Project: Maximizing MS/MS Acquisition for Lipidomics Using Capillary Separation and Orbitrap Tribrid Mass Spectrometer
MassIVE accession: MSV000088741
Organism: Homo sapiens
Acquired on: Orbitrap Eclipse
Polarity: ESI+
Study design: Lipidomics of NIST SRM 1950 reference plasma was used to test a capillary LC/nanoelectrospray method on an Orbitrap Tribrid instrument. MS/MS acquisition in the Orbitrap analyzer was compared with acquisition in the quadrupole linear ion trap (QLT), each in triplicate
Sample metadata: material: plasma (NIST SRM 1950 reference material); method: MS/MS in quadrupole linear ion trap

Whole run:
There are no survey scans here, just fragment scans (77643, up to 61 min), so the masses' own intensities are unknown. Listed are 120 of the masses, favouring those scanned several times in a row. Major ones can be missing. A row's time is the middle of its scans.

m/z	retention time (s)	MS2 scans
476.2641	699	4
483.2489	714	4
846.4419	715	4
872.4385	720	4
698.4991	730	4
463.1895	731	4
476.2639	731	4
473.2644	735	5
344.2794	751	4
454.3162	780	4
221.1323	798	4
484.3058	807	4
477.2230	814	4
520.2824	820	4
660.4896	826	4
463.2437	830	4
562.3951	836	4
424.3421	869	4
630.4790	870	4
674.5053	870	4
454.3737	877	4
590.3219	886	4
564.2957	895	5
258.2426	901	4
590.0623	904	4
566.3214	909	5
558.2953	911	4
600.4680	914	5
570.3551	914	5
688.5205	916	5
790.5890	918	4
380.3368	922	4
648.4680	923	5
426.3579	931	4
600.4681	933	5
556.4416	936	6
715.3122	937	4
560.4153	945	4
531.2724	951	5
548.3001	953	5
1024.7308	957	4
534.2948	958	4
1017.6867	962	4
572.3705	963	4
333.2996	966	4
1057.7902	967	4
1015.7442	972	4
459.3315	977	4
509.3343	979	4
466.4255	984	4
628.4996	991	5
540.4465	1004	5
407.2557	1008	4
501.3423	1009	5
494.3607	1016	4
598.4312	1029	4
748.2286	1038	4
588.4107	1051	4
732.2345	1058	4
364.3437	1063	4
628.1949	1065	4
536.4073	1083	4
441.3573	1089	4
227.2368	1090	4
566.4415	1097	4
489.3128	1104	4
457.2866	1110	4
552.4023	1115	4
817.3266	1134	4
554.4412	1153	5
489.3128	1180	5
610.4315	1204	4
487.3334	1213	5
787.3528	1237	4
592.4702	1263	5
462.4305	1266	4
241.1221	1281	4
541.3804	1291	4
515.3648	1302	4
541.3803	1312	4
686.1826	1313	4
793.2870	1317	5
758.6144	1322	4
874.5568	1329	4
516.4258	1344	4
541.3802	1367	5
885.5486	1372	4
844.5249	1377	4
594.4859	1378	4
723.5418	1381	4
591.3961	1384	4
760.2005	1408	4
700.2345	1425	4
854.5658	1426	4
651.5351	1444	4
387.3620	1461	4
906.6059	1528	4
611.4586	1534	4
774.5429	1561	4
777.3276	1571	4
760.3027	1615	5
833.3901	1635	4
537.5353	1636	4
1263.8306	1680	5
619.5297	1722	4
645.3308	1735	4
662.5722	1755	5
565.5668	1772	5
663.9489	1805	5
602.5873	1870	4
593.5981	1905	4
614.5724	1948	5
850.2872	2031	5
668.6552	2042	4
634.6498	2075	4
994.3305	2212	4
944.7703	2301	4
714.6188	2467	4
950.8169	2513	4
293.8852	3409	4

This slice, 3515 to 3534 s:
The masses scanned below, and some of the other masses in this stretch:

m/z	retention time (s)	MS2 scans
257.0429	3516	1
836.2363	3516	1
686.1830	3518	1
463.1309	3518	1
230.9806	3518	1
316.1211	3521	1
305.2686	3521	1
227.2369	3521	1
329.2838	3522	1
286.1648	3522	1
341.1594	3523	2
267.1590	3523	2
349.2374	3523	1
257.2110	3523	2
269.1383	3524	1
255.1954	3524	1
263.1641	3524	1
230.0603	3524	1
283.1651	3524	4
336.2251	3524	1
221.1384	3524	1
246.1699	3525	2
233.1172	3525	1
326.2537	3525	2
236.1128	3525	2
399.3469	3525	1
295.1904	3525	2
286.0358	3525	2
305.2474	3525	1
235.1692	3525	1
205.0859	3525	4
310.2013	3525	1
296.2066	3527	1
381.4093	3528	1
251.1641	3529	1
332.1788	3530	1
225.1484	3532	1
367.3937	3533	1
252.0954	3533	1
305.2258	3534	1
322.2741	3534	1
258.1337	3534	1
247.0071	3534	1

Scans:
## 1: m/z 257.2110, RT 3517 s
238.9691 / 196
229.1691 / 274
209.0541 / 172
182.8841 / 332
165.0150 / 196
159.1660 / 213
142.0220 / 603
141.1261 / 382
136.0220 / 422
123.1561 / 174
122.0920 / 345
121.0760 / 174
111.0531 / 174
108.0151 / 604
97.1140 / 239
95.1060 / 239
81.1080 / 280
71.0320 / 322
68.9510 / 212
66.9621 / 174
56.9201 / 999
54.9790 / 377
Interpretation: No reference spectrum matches. Formula: undetermined.

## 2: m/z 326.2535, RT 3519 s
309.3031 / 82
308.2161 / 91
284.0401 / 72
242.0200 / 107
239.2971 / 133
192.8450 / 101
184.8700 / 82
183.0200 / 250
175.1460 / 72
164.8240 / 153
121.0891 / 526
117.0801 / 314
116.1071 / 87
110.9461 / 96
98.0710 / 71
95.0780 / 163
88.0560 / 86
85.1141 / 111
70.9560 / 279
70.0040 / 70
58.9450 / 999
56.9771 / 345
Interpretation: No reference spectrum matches. Formula: undetermined.

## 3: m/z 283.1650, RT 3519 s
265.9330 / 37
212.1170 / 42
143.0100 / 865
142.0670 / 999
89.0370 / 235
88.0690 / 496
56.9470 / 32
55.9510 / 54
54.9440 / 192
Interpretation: Ion formula probably C14H23N2O4+. A better scan would help confirm this. Some main peaks are unassigned, so the spectrum may be mixed.

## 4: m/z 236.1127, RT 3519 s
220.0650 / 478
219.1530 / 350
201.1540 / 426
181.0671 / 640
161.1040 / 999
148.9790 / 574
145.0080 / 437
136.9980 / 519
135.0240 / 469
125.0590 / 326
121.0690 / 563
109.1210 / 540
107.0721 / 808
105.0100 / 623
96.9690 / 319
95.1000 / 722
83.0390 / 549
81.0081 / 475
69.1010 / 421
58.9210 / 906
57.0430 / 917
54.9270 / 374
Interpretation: Ion formula probably C9H18NO6+. Some main peaks are unassigned, so the spectrum may be mixed.

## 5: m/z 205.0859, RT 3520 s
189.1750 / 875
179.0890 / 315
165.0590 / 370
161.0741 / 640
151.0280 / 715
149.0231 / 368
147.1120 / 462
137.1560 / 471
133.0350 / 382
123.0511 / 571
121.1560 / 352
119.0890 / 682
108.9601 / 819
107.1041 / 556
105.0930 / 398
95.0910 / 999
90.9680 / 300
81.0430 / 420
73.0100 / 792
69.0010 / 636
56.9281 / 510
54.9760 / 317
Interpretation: Ion formula probably C12H13O3+. Some main peaks are unassigned, so the spectrum may be mixed.

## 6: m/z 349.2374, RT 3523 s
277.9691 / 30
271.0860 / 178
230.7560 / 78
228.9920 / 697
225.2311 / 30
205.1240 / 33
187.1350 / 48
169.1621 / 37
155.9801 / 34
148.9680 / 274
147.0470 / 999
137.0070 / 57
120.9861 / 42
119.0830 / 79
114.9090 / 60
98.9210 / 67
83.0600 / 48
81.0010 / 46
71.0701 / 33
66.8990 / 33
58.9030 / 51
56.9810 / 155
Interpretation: Ion formula probably C21H33O4+. Some main peaks are unassigned, so the spectrum may be mixed.

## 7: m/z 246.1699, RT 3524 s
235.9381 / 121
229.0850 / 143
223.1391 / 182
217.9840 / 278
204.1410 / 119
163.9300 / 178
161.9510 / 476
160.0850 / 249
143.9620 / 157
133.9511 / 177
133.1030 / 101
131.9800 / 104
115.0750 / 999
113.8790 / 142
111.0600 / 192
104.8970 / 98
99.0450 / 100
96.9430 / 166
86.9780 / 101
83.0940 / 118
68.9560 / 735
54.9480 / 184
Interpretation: Composition C12H24NO4+; not identified further. Some main peaks are unassigned, so the spectrum may be mixed.

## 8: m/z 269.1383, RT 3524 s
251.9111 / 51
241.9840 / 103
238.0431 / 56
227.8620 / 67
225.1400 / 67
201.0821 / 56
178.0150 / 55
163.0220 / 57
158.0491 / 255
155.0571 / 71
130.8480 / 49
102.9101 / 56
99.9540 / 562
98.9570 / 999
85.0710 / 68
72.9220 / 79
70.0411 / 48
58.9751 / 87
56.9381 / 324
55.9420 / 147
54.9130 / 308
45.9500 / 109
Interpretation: Ion formula probably C14H21O5+. This ion alone may not settle the call. Some main peaks are unassigned, so the spectrum may be mixed.

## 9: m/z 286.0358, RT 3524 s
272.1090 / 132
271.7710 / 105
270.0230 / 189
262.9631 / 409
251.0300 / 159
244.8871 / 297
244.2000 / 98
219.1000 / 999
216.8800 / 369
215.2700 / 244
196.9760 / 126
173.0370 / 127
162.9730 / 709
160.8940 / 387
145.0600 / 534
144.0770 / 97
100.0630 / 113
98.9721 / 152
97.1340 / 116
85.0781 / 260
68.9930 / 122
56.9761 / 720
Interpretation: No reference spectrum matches. Formula: undetermined.

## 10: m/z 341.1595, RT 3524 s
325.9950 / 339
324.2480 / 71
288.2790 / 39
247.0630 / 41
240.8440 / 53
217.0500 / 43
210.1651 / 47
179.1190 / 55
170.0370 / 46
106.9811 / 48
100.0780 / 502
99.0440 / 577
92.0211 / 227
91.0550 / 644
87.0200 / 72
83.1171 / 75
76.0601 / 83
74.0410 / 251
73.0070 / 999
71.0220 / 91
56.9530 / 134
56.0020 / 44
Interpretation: Ion formula probably C17H25O7+.

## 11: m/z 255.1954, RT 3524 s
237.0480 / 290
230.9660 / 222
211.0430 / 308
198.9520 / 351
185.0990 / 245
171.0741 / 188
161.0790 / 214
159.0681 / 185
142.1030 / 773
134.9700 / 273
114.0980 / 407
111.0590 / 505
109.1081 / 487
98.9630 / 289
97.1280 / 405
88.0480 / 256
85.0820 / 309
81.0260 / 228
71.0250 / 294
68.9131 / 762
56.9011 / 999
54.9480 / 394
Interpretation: Ion formula probably C15H27O3+. Some main peaks are unassigned, so the spectrum may be mixed.

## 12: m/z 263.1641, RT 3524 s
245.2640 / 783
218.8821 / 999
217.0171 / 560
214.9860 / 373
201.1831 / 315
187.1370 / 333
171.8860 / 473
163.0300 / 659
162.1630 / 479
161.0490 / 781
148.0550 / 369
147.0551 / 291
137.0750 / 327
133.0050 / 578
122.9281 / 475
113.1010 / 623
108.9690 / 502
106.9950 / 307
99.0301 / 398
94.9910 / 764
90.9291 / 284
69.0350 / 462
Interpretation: Ion formula probably C16H23O3+. A better scan would help confirm this. Some main peaks are unassigned, so the spectrum may be mixed.

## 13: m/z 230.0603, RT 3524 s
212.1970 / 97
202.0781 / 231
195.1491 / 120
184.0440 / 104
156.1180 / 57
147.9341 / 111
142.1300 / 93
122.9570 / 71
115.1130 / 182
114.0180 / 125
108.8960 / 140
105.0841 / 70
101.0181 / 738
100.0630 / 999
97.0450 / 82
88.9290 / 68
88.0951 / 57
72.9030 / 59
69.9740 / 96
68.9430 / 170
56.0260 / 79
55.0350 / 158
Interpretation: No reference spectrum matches. Formula: undetermined. Mass differences fit C5H7NO3 to 101.0181.

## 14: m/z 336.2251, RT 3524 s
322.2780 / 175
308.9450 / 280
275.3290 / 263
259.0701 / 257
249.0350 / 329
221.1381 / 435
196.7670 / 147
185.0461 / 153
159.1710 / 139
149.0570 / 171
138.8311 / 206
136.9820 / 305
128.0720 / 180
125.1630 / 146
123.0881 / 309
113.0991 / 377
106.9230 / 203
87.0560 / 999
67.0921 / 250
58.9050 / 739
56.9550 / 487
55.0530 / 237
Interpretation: Ion formula probably C20H31O4+. What was isolated is the M+1 isotope of that ion.

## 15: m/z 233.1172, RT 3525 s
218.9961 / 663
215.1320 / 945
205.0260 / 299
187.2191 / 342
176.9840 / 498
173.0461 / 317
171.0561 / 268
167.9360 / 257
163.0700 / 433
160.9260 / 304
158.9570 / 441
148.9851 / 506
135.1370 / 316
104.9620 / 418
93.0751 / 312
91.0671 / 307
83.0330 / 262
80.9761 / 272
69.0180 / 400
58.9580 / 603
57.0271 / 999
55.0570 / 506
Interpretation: Ion formula probably C14H17O3+. This ion alone may not settle the call. Some main peaks are unassigned, so the spectrum may be mixed.

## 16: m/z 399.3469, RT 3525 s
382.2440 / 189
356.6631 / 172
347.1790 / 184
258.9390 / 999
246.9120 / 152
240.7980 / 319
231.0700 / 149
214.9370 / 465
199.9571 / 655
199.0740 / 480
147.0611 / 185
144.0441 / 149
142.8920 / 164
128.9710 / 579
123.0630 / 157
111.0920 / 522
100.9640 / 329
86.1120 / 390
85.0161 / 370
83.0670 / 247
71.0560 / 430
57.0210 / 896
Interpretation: Ion formula probably C24H47O4+. A better scan would help confirm this. Some main peaks are unassigned, so the spectrum may be mixed.

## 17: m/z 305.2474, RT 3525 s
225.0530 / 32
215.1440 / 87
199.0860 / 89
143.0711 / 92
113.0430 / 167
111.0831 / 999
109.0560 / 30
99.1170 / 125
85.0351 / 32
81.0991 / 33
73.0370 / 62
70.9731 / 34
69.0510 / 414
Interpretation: Ion formula probably C20H33O2+. Some main peaks are unassigned, so the spectrum may be mixed.

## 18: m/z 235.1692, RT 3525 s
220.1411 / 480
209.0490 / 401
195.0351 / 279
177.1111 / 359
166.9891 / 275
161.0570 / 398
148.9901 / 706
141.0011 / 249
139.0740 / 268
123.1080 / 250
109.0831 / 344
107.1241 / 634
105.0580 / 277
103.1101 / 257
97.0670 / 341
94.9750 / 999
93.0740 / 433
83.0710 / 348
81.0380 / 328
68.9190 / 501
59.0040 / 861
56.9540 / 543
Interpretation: Ion formula probably C15H23O2+. Some main peaks are unassigned, so the spectrum may be mixed.

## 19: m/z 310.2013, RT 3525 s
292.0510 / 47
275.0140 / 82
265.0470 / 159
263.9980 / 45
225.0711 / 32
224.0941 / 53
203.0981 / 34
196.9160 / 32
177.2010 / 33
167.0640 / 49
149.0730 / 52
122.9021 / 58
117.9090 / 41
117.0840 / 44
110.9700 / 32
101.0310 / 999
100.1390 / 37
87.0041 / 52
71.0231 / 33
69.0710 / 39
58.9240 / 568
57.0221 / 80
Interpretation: Ion formula probably C17H28NO4+. Some main peaks are unassigned, so the spectrum may be mixed.

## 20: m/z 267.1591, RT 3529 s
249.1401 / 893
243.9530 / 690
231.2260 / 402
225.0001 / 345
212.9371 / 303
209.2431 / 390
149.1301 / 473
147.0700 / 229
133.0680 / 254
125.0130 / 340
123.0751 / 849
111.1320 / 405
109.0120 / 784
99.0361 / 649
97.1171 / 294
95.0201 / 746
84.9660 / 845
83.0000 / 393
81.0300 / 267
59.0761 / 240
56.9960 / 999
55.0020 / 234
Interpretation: Ion formula probably C15H23O4+. Some main peaks are unassigned, so the spectrum may be mixed.

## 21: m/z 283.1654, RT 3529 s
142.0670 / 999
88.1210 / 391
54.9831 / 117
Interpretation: Ion formula probably C14H23N2O4+. A better scan would help confirm this. Some main peaks are unassigned, so the spectrum may be mixed.

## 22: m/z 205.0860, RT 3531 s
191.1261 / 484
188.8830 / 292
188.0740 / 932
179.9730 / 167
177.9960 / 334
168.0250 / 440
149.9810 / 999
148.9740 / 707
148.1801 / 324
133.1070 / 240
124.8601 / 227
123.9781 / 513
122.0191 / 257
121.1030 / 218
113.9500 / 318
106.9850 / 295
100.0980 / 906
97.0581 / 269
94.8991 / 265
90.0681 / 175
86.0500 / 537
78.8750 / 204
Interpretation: Ion formula probably C12H13O3+. Some main peaks are unassigned, so the spectrum may be mixed.

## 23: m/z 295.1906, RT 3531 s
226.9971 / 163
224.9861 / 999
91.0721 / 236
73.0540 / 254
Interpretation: Likely siloxane background ion. A better scan would help confirm this.

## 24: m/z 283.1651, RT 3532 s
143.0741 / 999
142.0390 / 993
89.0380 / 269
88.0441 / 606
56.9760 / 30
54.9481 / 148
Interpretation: Ion formula probably C14H23N2O4+. A better scan would help confirm this. Some main peaks are unassigned, so the spectrum may be mixed.

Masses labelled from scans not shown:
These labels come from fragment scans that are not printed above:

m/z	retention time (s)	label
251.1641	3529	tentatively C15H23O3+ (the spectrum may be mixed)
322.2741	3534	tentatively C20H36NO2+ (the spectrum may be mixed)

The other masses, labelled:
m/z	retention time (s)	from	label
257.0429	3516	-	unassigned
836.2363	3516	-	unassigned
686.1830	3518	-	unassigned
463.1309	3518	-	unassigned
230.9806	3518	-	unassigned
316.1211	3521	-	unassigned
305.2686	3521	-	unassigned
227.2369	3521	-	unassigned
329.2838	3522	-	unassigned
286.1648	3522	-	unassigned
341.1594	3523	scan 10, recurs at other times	tentatively C17H25O7+ (perhaps background, or a peak's tail)
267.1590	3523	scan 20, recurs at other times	tentatively C15H23O4+ (the spectrum may be mixed) (perhaps background, or a peak's tail)
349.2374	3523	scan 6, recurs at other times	tentatively C21H33O4+ (the spectrum may be mixed) (perhaps background, or a peak's tail)
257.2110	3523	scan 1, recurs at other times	unassigned (perhaps background, or a peak's tail)
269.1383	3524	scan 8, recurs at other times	tentatively C14H21O5+ (the spectrum may be mixed) (perhaps background, or a peak's tail)
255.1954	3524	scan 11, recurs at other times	tentatively C15H27O3+ (the spectrum may be mixed) (perhaps background, or a peak's tail)
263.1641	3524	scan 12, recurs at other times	tentatively C16H23O3+ (the spectrum may be mixed) (perhaps background, or a peak's tail)
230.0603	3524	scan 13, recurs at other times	unassigned (perhaps background, or a peak's tail)
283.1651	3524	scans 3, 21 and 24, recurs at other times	tentatively C14H23N2O4+ (the spectrum may be mixed) (perhaps background, or a peak's tail)
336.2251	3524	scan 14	perhaps an isotope peak of C20H31O4+
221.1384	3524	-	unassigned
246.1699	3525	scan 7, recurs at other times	probably C12H24NO4+ (the spectrum may be mixed) (perhaps background, or a peak's tail)
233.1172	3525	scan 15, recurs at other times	tentatively C14H17O3+ (the spectrum may be mixed) (perhaps background, or a peak's tail)
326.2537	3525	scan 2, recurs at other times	unassigned (perhaps background, or a peak's tail)
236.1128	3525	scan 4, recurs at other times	tentatively C9H18NO6+ (the spectrum may be mixed) (perhaps background, or a peak's tail)
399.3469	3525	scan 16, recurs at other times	tentatively C24H47O4+ (the spectrum may be mixed) (perhaps background, or a peak's tail)
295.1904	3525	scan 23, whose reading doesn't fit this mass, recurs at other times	unassigned (perhaps background, or a peak's tail)
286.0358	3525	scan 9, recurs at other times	unassigned (perhaps background, or a peak's tail)
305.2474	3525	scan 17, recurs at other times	tentatively C20H33O2+ (the spectrum may be mixed) (perhaps background, or a peak's tail)
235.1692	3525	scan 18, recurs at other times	tentatively C15H23O2+ (the spectrum may be mixed) (perhaps background, or a peak's tail)
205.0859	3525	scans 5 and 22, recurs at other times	tentatively C12H13O3+ (the spectrum may be mixed) (perhaps background, or a peak's tail)
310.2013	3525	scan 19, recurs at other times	tentatively C17H28NO4+ (the spectrum may be mixed) (perhaps background, or a peak's tail)
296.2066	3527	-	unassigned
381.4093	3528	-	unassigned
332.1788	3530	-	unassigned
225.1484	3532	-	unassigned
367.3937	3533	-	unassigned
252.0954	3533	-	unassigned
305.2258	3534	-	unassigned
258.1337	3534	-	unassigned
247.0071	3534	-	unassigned